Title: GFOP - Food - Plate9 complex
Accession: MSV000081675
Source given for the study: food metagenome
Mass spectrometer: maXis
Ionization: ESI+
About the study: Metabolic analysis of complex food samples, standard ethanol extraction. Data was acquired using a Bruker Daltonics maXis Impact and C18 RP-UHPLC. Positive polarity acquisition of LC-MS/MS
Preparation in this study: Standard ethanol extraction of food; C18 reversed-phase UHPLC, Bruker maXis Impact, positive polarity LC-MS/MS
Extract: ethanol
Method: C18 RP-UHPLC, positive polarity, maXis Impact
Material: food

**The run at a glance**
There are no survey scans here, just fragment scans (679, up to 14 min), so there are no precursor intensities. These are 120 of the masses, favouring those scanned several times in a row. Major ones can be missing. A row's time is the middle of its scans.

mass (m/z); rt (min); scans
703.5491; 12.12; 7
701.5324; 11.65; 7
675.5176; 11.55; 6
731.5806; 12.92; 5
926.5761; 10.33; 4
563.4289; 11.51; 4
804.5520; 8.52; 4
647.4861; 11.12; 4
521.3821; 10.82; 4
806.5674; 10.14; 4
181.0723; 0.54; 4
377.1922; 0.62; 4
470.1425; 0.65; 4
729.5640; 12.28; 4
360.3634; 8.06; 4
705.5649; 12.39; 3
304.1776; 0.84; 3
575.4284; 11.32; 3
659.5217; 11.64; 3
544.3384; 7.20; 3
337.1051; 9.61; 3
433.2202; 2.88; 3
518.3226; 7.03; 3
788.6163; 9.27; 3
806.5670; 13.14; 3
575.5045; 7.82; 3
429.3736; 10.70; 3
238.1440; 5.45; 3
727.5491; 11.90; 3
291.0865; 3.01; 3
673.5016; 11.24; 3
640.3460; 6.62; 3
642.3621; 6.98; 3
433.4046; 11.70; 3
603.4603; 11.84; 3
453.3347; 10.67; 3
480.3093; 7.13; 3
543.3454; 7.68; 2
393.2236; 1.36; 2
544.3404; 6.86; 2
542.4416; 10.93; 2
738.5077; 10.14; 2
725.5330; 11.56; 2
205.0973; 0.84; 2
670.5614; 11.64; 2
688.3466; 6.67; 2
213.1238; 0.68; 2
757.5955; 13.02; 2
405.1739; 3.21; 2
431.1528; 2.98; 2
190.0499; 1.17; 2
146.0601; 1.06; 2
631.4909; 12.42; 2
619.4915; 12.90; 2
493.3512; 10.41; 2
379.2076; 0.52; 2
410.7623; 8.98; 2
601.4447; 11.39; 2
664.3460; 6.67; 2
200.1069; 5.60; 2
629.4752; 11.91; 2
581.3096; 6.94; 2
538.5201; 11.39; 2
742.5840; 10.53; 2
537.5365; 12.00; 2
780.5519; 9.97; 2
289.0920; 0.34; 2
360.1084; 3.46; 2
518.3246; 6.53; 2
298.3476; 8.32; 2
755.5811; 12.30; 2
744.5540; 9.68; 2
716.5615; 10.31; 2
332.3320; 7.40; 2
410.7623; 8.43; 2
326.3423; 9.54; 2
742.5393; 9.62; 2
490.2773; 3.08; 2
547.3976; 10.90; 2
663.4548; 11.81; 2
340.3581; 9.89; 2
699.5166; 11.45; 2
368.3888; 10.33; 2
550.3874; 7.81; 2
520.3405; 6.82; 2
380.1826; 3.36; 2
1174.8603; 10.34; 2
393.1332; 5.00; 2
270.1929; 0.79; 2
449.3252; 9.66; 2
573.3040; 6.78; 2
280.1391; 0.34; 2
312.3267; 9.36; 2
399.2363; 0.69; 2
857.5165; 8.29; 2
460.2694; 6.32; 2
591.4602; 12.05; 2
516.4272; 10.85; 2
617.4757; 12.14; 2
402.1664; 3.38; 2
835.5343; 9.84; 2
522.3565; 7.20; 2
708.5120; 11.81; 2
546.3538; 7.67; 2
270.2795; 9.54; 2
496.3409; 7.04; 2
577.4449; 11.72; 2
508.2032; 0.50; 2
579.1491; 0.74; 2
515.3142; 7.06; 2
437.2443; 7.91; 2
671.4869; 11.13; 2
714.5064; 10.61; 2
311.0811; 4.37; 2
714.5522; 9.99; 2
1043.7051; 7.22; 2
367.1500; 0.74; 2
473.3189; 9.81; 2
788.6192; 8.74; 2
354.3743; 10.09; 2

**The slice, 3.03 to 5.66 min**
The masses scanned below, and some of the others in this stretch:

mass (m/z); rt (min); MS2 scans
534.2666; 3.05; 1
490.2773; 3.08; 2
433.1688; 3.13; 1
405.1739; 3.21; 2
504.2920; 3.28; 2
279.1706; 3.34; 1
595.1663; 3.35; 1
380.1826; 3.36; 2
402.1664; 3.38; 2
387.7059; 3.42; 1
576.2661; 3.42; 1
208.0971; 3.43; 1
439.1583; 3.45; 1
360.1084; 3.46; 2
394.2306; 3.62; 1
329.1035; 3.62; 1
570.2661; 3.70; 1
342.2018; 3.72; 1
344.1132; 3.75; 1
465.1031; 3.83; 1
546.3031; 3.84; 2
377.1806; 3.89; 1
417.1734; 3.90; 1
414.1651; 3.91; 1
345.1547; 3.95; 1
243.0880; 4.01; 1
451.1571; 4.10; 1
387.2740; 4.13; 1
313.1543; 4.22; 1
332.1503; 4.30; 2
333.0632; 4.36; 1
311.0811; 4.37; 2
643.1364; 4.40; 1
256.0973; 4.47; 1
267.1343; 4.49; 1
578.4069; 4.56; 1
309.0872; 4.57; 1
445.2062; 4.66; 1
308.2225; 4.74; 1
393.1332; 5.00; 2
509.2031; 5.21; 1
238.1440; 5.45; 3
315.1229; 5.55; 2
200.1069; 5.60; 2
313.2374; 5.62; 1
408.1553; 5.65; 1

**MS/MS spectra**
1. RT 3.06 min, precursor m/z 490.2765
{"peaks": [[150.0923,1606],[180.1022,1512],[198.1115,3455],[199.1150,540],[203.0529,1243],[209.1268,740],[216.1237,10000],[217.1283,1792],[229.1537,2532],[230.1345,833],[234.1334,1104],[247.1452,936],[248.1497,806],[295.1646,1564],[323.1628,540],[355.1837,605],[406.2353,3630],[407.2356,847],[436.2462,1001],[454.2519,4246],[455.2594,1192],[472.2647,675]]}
C22H40N3O9+; most likely C22H39N3O9 as [M+H]+. No structure assigned. Likely class: Carboxylic acids and derivatives.
Assigned peaks: 150.0923 C9H12NO+; 180.1022 C10H14NO2+; 216.1237 C10H18NO4+; 234.1334 C10H20NO5+; 247.1452 C14H19N2O2+; 248.1497 C11H22NO5+; 406.2353 C21H32N3O5+; 436.2462 C22H34N3O6+ (loss of 3 H2O); 472.2647 C22H38N3O8+ (loss of H2O)
Possible structures for C22H39N3O9 [M+H]+ (probability): CC(C)CC(NC(=O)C1CCCN1C(=O)C(NCC(=O)C(O)C(O)C(O)CO)C(C)C)C(=O)O (in silico): 6%; CCC(C)C(NC(=O)C1CCCN1C(=O)C(NCC(=O)C(O)C(O)C(O)CO)C(C)C)C(=O)O (in silico): 5%; other: 89%

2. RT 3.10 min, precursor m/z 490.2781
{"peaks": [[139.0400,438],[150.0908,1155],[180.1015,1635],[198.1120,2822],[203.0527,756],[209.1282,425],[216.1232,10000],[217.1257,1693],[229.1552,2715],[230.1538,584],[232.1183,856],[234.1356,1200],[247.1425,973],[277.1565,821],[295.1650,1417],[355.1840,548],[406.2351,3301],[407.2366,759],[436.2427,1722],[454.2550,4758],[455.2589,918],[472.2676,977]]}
C22H40N3O9+; most likely C22H39N3O9 as [M+H]+. No structure assigned. Likely class: Carboxylic acids and derivatives.
Assigned peaks: 139.0400 C7H7O3+; 150.0908 C9H12NO+; 180.1015 C10H14NO2+; 198.1120 C10H16NO3+; 209.1282 C11H17N2O2+; 216.1232 C10H18NO4+; 229.1552 C11H21N2O3+; 230.1538 C15H20NO+; 232.1183 C10H18NO5+; 295.1650 C15H23N2O4+ (loss of C7H17NO5); 406.2351 C21H32N3O5+; 454.2550 C22H36N3O7+ (loss of 2 H2O); 472.2676 C22H38N3O8+ (loss of H2O)
Possible structures for C22H39N3O9 [M+H]+ (probability): CC(C)CC(NC(=O)C1CCCN1C(=O)C(NCC(=O)C(O)C(O)C(O)CO)C(C)C)C(=O)O (in silico): 6%; CCC(C)C(NC(=O)C1CCCN1C(=O)C(NCC(=O)C(O)C(O)C(O)CO)C(C)C)C(=O)O (in silico): 5%; other: 89%

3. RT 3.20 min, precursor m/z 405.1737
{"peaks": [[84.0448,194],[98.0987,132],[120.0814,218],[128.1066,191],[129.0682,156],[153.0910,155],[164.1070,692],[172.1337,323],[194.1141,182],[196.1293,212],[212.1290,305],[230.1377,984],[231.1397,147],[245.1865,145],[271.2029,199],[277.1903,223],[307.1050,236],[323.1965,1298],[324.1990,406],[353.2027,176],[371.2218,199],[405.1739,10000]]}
Small ions: 172.1337 C9H18NO2+, 120.0814 C8H10N+, 84.0448 C4H6NO+.

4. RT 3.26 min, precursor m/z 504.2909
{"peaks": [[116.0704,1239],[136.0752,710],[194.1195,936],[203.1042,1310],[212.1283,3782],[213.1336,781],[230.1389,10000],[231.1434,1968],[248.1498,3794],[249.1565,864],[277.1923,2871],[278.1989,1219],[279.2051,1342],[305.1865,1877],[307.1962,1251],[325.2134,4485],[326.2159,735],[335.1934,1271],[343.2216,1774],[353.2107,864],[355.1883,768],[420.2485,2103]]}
C23H42N3O9+; most likely C23H41N3O9 as [M+H]+. No structure assigned.
Assigned peaks: 116.0704 C5H10NO2+; 136.0752 C8H10NO+; 212.1283 C11H18NO3+; 230.1389 C11H20NO4+; 248.1498 C11H22NO5+; 277.1923 C16H25N2O2+; 278.1989 C16H26N2O2+•; 325.2134 C17H29N2O4+ (loss of C6H13NO5); 355.1883 C17H27N2O6+ (loss of C6H15NO3)
Possible structures for C23H41N3O9 [M+H]+ (probability): CC(C)CC(NCC(=O)C(O)C(O)C(O)CO)C(=O)NC(CC(C)C)C(=O)N1CCCC1C(=O)O (in silico): 12%; other: 88%

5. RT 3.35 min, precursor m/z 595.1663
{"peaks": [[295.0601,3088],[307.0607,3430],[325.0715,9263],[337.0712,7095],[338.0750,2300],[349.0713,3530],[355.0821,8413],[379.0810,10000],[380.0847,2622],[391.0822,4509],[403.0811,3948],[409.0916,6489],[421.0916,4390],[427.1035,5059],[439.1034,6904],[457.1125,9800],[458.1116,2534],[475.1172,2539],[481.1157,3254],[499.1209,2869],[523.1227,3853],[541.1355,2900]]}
Level 2: Vicenin 2 | C27H30O15 | [M+H]+ | O=c1cc(-c2ccc(O)cc2)oc2c(C3OC(CO)C(O)C(O)C3O)c(O)c(C3OC(CO)C(O)C(O)C3O)c(O)c12 The isomer 5,7-dihydroxy-3-(4-hydroxyphenyl)-6,8-bis[3,4,5-trihydroxy-6-(hydroxymethyl)oxan-2-yl]chromen-4-one (O=c1c(-c2ccc(O)cc2)coc2c(C3OC(CO)C(O)C(O)C3O)c(O)c(C3OC(CO)C(O)C(O)C3O)c(O)c12) fits about as well. Belongs to Phenylpropanoids and polyketides / Flavonoids.
Assigned peaks: 295.0601 C17H11O5+; 307.0607 C18H11O5+; 325.0715 C18H13O6+; 337.0712 C19H13O6+; 355.0821 C19H15O7+; 427.1035 C22H19O9+ (loss of C5H12O6); 457.1125 C23H21O10+ (loss of C4H10O5); 481.1157 C25H21O10+; 523.1227 C27H23O11+; 541.1355 C27H25O12+ (loss of 3 H2O)

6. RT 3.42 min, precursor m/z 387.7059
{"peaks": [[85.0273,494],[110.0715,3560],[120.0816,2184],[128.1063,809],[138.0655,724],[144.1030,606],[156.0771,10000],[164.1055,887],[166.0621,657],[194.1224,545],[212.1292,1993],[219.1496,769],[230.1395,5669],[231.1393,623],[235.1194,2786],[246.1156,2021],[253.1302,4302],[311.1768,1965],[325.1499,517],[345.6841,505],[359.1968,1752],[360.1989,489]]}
Small ions: 156.0771 C6H10N3O2+, 120.0816 C8H10N+, 110.0715 C5H8N3+.

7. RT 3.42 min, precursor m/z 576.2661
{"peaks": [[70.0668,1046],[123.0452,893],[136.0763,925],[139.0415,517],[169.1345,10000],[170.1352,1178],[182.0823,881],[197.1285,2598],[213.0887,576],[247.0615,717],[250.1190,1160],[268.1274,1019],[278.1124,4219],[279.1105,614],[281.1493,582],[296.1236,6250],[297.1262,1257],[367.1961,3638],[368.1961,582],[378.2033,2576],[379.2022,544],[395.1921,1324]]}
C27H38N5O9+; most likely C27H37N5O9 as [M+H]+. No structure assigned.
Assigned peaks: 123.0452 C7H7O2+; 136.0763 C8H10NO+; 169.1345 C9H17N2O+; 182.0823 C9H12NO3+; 197.1285 C10H17N2O2+; 250.1190 C12H16N3O3+; 296.1236 C13H18N3O5+; 378.2033 C19H28N3O5+ (loss of C8H10N2O4); 379.2022 C23H27N2O3+ (loss of C4H11N3O6); 395.1921 C18H27N4O6+ (loss of C9H11NO3)
Possible structures for C27H37N5O9 [M+H]+ (probability): CC(C)C(NC(=O)C1CCCN1C(=O)C(CO)NC(=O)C1CCC(=O)N1)C(=O)NC(Cc1ccc(O)cc1)C(=O)O (in silico): 11%; other: 89%

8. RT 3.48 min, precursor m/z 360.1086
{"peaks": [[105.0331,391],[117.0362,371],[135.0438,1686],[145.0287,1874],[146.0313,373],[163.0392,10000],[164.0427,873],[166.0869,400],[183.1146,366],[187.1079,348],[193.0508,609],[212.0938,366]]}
The ion is C18H18NO7+. Likely class: Carboxylic acids and derivatives.
Assigned peaks: 135.0438 C8H7O2+; 145.0287 C9H5O2+; 163.0392 C9H7O3+ (loss of C9H11NO4); 193.0508 C10H9O4+ (loss of C8H9NO3)

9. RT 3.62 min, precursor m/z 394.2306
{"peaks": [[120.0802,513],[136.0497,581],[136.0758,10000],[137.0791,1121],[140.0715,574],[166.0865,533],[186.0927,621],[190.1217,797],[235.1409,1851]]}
Small ions: 140.0715 C7H10NO2+, 136.0758 C8H10NO+.

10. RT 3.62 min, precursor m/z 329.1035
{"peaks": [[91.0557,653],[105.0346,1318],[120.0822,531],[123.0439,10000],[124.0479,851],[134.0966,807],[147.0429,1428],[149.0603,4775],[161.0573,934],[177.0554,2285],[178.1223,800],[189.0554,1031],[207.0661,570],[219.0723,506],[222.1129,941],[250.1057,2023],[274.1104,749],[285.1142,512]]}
The ion is C18H17O6+.
Assigned peaks: 105.0346 C7H5O+; 123.0439 C7H7O2+; 149.0603 C9H9O2+ (loss of C9H8O4); 177.0554 C10H9O3+ (loss of C8H8O3); 189.0554 C11H9O3+ (loss of C7H8O3); 207.0661 C11H11O4+ (loss of C7H6O2)

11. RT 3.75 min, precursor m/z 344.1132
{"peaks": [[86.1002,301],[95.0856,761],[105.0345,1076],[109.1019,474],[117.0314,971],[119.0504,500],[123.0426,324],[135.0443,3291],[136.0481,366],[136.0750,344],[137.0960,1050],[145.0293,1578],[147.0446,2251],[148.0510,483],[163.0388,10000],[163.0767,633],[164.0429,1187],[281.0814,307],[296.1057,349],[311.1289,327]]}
Level 3: related to the [M+H]+ ion of Clovamide, O=C(C=Cc1ccc(O)c(O)c1)NC(Cc1ccc(O)c(O)c1)C(=O)O, with -O (-15.9949 Da). Likely C18H17NO6, observed as [M+H]+. The link is tentative.
Assigned peaks: 119.0504 C8H7O+; 135.0443 C8H7O2+; 145.0293 C9H5O2+ (loss of C9H13NO4); 147.0446 C9H7O2+ (loss of C9H11NO4); 163.0388 C9H7O3+ (loss of C9H11NO3)

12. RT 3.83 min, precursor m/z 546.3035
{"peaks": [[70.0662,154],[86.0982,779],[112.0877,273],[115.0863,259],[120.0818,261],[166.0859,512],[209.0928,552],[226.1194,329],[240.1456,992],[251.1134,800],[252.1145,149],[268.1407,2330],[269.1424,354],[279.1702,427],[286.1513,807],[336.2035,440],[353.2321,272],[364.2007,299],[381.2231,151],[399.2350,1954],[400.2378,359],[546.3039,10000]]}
C26H40N7O6+; most likely C26H39N7O6 as [M+H]+. No structure assigned. Likely class: Polypeptides.
Assigned peaks: 70.0662 C4H8N+; 112.0877 C5H10N3+; 115.0863 C5H11N2O+; 120.0818 C8H10N+; 166.0859 C9H12NO2+; 209.0928 C10H13N2O3+; 226.1194 C10H16N3O3+; 251.1134 C9H13N7O2+•; 268.1407 C11H18N5O3+; 279.1702 C15H23N2O3+; 286.1513 C11H20N5O4+; 336.2035 C16H26N5O3+; 399.2350 C17H31N6O5+ (loss of C9H9NO); 546.3039 C26H40N7O6+ (precursor)
Possible structures for C26H39N7O6 [M+H]+ (probability): CC(C)CC(NC(=O)C(CCCNC(=N)N)NC(=O)C1CCC(=O)N1)C(=O)NC(Cc1ccccc1)C(=O)O (in silico): 9%; CCC(C)C(NC(=O)C(CCCNC(=N)N)NC(=O)C1CCC(=O)N1)C(=O)NC(Cc1ccccc1)C(=O)O (in silico): 8%; other: 83%

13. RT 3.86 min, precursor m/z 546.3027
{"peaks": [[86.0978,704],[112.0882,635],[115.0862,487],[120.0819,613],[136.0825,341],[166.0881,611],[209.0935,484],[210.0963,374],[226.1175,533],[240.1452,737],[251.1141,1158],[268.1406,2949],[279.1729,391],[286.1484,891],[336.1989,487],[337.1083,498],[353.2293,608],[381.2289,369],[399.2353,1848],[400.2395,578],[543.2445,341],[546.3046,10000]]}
C26H40N7O6+; most likely C26H39N7O6 as [M+H]+. No structure assigned. Likely class: Polypeptides.
Assigned peaks: 115.0862 C5H11N2O+; 120.0819 C8H10N+; 209.0935 C10H13N2O3+; 251.1141 C11H15N4O3+; 268.1406 C11H18N5O3+; 279.1729 C18H21N3+•; 336.1989 C11H26N7O5+; 353.2293 C16H29N6O3+ (loss of C10H11NO3); 399.2353 C17H31N6O5+ (loss of C9H9NO); 546.3046 C26H40N7O6+ (precursor)
Possible structures for C26H39N7O6 [M+H]+ (probability): CC(C)CC(NC(=O)C(CCCNC(=N)N)NC(=O)C1CCC(=O)N1)C(=O)NC(Cc1ccccc1)C(=O)O (in silico): 9%; CCC(C)C(NC(=O)C(CCCNC(=N)N)NC(=O)C1CCC(=O)N1)C(=O)NC(Cc1ccccc1)C(=O)O (in silico): 8%; other: 83%

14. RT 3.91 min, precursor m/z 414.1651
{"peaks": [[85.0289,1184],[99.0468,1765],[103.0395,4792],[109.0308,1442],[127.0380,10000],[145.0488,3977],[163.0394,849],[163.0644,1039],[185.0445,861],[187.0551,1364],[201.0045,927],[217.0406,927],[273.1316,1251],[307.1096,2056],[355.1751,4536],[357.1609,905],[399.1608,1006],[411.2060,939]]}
Small ions: 103.0395 C4H7O3+, 85.0289 C4H5O2+.

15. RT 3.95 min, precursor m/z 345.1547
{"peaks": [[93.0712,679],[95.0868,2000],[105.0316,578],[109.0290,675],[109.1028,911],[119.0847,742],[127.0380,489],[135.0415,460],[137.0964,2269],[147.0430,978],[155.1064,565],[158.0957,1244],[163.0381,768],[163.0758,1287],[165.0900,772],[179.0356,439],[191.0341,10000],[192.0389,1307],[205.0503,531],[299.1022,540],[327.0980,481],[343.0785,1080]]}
Small ions: 137.0964 C9H13O+, 109.0290 C6H5O2+.

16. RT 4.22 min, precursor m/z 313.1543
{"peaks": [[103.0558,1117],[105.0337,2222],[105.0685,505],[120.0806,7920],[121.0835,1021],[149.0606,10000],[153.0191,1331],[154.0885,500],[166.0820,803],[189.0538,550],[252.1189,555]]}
[M+H]+ of C18H20N2O3; a weak lead is Phe-Phe, NC(Cc1ccccc1)C(=O)NC(Cc1ccccc1)C(=O)O or something close to it. Likely class: Carboxylic acids and derivatives.
Assigned peaks: 105.0337 C7H5O+; 120.0806 C8H10N+ (loss of C10H11NO3); 149.0606 C9H9O2+ (loss of C9H12N2O)

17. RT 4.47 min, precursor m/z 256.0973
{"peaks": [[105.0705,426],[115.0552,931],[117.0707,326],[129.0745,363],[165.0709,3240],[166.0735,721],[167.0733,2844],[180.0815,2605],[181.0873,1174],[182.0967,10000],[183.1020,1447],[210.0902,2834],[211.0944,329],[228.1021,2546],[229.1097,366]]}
[M+H]+ of C15H13NO3; best candidate, uncertain: O=Cc1ccc2n1C(Cc1ccccc1)C(=O)OC2.
Assigned peaks: 105.0705 C8H9+ (loss of C7H5NO3); 115.0552 C9H7+ (loss of C6H7NO3); 165.0709 C13H9+ (loss of C2H5NO3); 167.0733 C12H9N+•; 180.0815 C13H10N+ (loss of C2H4O3); 182.0967 C13H12N+ (loss of C2H2O3); 228.1021 C14H14NO2+ (loss of CO)
Possible structures for C15H13NO3 [M+H]+ (probability): O=Cc1ccc2n1C(Cc1ccccc1)C(=O)OC2: 63%; O=C(O)Cc1cc2c([nH]1)C(=O)c1ccccc1CC2: 4%; other: 33%

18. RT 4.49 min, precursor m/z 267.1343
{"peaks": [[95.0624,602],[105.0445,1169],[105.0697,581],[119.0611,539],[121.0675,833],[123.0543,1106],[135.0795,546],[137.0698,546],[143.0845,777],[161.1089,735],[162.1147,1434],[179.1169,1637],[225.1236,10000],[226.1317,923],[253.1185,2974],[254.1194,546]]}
Neutral losses: C2H2O to 225.1236. Small ions: 119.0611 C7H7N2+, 105.0697 C8H9+, 105.0445 C6H5N2+. Ranked ion formulas (unconfirmed): C13H19N2O4+, score 0.41.

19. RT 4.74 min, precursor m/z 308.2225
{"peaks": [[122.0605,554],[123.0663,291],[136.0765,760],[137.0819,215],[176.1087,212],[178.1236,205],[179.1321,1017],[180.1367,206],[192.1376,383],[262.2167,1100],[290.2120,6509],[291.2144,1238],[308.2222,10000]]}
Best ion formula, uncertain: C18H30NO3+. The call may need more than this one scan.
Assigned peaks: 122.0605 C7H8NO+ (loss of C11H22O2); 136.0765 C8H10NO+ (loss of C10H20O2); 262.2167 C17H28NO+ (loss of CH2O2); 290.2120 C18H28NO2+ (loss of H2O); 308.2222 C18H30NO3+ (precursor)

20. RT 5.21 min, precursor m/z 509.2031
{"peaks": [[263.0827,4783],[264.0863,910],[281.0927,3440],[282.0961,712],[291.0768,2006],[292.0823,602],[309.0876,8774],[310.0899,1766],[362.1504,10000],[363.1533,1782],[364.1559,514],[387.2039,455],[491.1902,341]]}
C26H29N4O7+; most likely C26H28N4O7 as [M+H]+. No structure assigned.
Assigned peaks: 263.0827 C16H11N2O2+; 281.0927 C16H13N2O3+; 291.0768 C17H11N2O3+; 309.0876 C17H13N2O4+; 362.1504 C21H20N3O3+ (loss of C5H9NO4)
Possible structures for C26H28N4O7 [M+H]+ (probability): CC(C)C(NC(=O)CN1C(=O)c2ccccc2N2C(=O)c3ccccc3C12)C(=O)NC(C(=O)O)C(C)O (in silico): 11%; CC(C)C(NC(=O)c1cc2c([nH]c3ccccc32)c(-c2ccc(CO)o2)n1)C(=O)NC(C(=O)O)C(C)O (in silico): 3%; other: 86%

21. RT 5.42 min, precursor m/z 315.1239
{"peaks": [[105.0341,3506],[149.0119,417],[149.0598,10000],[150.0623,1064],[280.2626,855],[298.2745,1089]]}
Likely Diethylene glycol dibenzoate, O=C(OCCOCCOC(=O)c1ccccc1)c1ccccc1 or a close isomer (C18H18O5, [M+H]+).
Assigned peaks: 105.0341 C7H5O+; 149.0598 C9H9O2+ (loss of C9H10O3)
Possible structures for C18H18O5 [M+H]+ (probability): Diethylene glycol dibenzoate, O=C(OCCOCCOC(=O)c1ccccc1)c1ccccc1: 42%; other: 58%

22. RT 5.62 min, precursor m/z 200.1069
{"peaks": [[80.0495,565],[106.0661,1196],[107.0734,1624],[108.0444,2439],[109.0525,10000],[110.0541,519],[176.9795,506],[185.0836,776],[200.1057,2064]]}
C13H14NO+; most likely C13H13NO as [M+H]+. No structure assigned. Likely class: Benzene and substituted derivatives.
Assigned peaks: 80.0495 C5H6N+ (loss of C8H8O); 106.0661 C7H8N+ (loss of C6H6O); 107.0734 C7H9N+•; 108.0444 C6H6NO+ (loss of C7H8); 109.0525 C6H7NO+•; 200.1057 C13H14NO+ (precursor)

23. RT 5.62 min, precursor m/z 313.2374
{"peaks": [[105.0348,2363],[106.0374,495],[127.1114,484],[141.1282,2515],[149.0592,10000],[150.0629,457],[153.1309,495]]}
Best ion formula, uncertain: C18H33O4+. The call may need more than this one scan.
Assigned peaks: 127.1114 C8H15O+ (loss of C10H18O3); 141.1282 C9H17O+ (loss of C9H16O3); 149.0592 C9H9O2+

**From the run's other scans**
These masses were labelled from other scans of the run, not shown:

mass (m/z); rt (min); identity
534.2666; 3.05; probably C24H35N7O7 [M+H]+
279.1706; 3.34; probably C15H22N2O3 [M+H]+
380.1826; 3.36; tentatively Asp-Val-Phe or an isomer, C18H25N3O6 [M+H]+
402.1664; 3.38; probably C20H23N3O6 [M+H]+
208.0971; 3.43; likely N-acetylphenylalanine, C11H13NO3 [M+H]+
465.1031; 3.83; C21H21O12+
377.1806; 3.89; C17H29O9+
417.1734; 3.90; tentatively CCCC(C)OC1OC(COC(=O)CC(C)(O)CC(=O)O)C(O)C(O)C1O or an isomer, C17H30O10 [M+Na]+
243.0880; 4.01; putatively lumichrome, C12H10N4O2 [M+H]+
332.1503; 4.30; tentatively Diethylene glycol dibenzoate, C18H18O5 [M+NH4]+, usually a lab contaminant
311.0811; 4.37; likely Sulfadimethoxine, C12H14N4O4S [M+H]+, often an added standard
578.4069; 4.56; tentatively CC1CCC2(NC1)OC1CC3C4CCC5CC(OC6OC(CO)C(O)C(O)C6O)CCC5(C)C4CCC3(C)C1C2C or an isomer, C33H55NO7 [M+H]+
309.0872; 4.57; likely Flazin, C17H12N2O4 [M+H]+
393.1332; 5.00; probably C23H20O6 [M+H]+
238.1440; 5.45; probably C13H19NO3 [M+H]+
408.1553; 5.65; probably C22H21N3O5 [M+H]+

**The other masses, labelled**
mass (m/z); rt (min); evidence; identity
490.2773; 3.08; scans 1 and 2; probably C22H39N3O9 [M+H]+
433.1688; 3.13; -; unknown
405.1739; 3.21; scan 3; unknown
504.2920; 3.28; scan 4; probably C23H41N3O9 [M+H]+
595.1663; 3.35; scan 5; putatively Vicenin 2 or an isomer, C27H30O15 [M+H]+
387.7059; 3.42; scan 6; unknown
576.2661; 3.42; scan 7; probably C27H37N5O9 [M+H]+
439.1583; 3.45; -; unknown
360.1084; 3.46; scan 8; C18H18NO7+
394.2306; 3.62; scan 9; unknown
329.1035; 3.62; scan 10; C18H17O6+
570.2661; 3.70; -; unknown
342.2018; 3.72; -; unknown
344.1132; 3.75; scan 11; probably C18H17NO6 [M+H]+
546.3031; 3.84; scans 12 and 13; probably C26H39N7O6 [M+H]+
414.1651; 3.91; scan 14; unknown
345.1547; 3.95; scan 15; unknown
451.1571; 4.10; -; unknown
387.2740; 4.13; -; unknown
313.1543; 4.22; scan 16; tentatively Phe-Phe or an isomer, C18H20N2O3 [M+H]+
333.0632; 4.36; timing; probably [M+Na]+ of the molecule that gives 311.0811 (likely Sulfadimethoxine), often an added standard
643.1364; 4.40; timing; probably [2M+Na]+ of the molecule that gives 311.0811 (likely Sulfadimethoxine), often an added standard
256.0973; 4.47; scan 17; tentatively O=Cc1ccc2n1C(Cc1ccccc1)C(=O)OC2, C15H13NO3 [M+H]+
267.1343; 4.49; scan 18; unknown
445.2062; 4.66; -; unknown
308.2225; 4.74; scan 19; tentatively C18H30NO3+
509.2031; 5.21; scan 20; probably C26H28N4O7 [M+H]+
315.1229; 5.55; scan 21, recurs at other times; likely Diethylene glycol dibenzoate or an isomer, C18H18O5 [M+H]+, usually a lab contaminant (perhaps background, or a peak's tail)
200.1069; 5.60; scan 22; probably C13H13NO [M+H]+
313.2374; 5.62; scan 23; tentatively C18H33O4+

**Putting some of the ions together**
- At 4.37 min, 3 masses probably come from one molecule, likely Sulfadimethoxine (C12H14N4O4S), often an added standard: 311.0811 [M+H]+, 333.0632 [M+Na]+ and 643.1364 [2M+Na]+.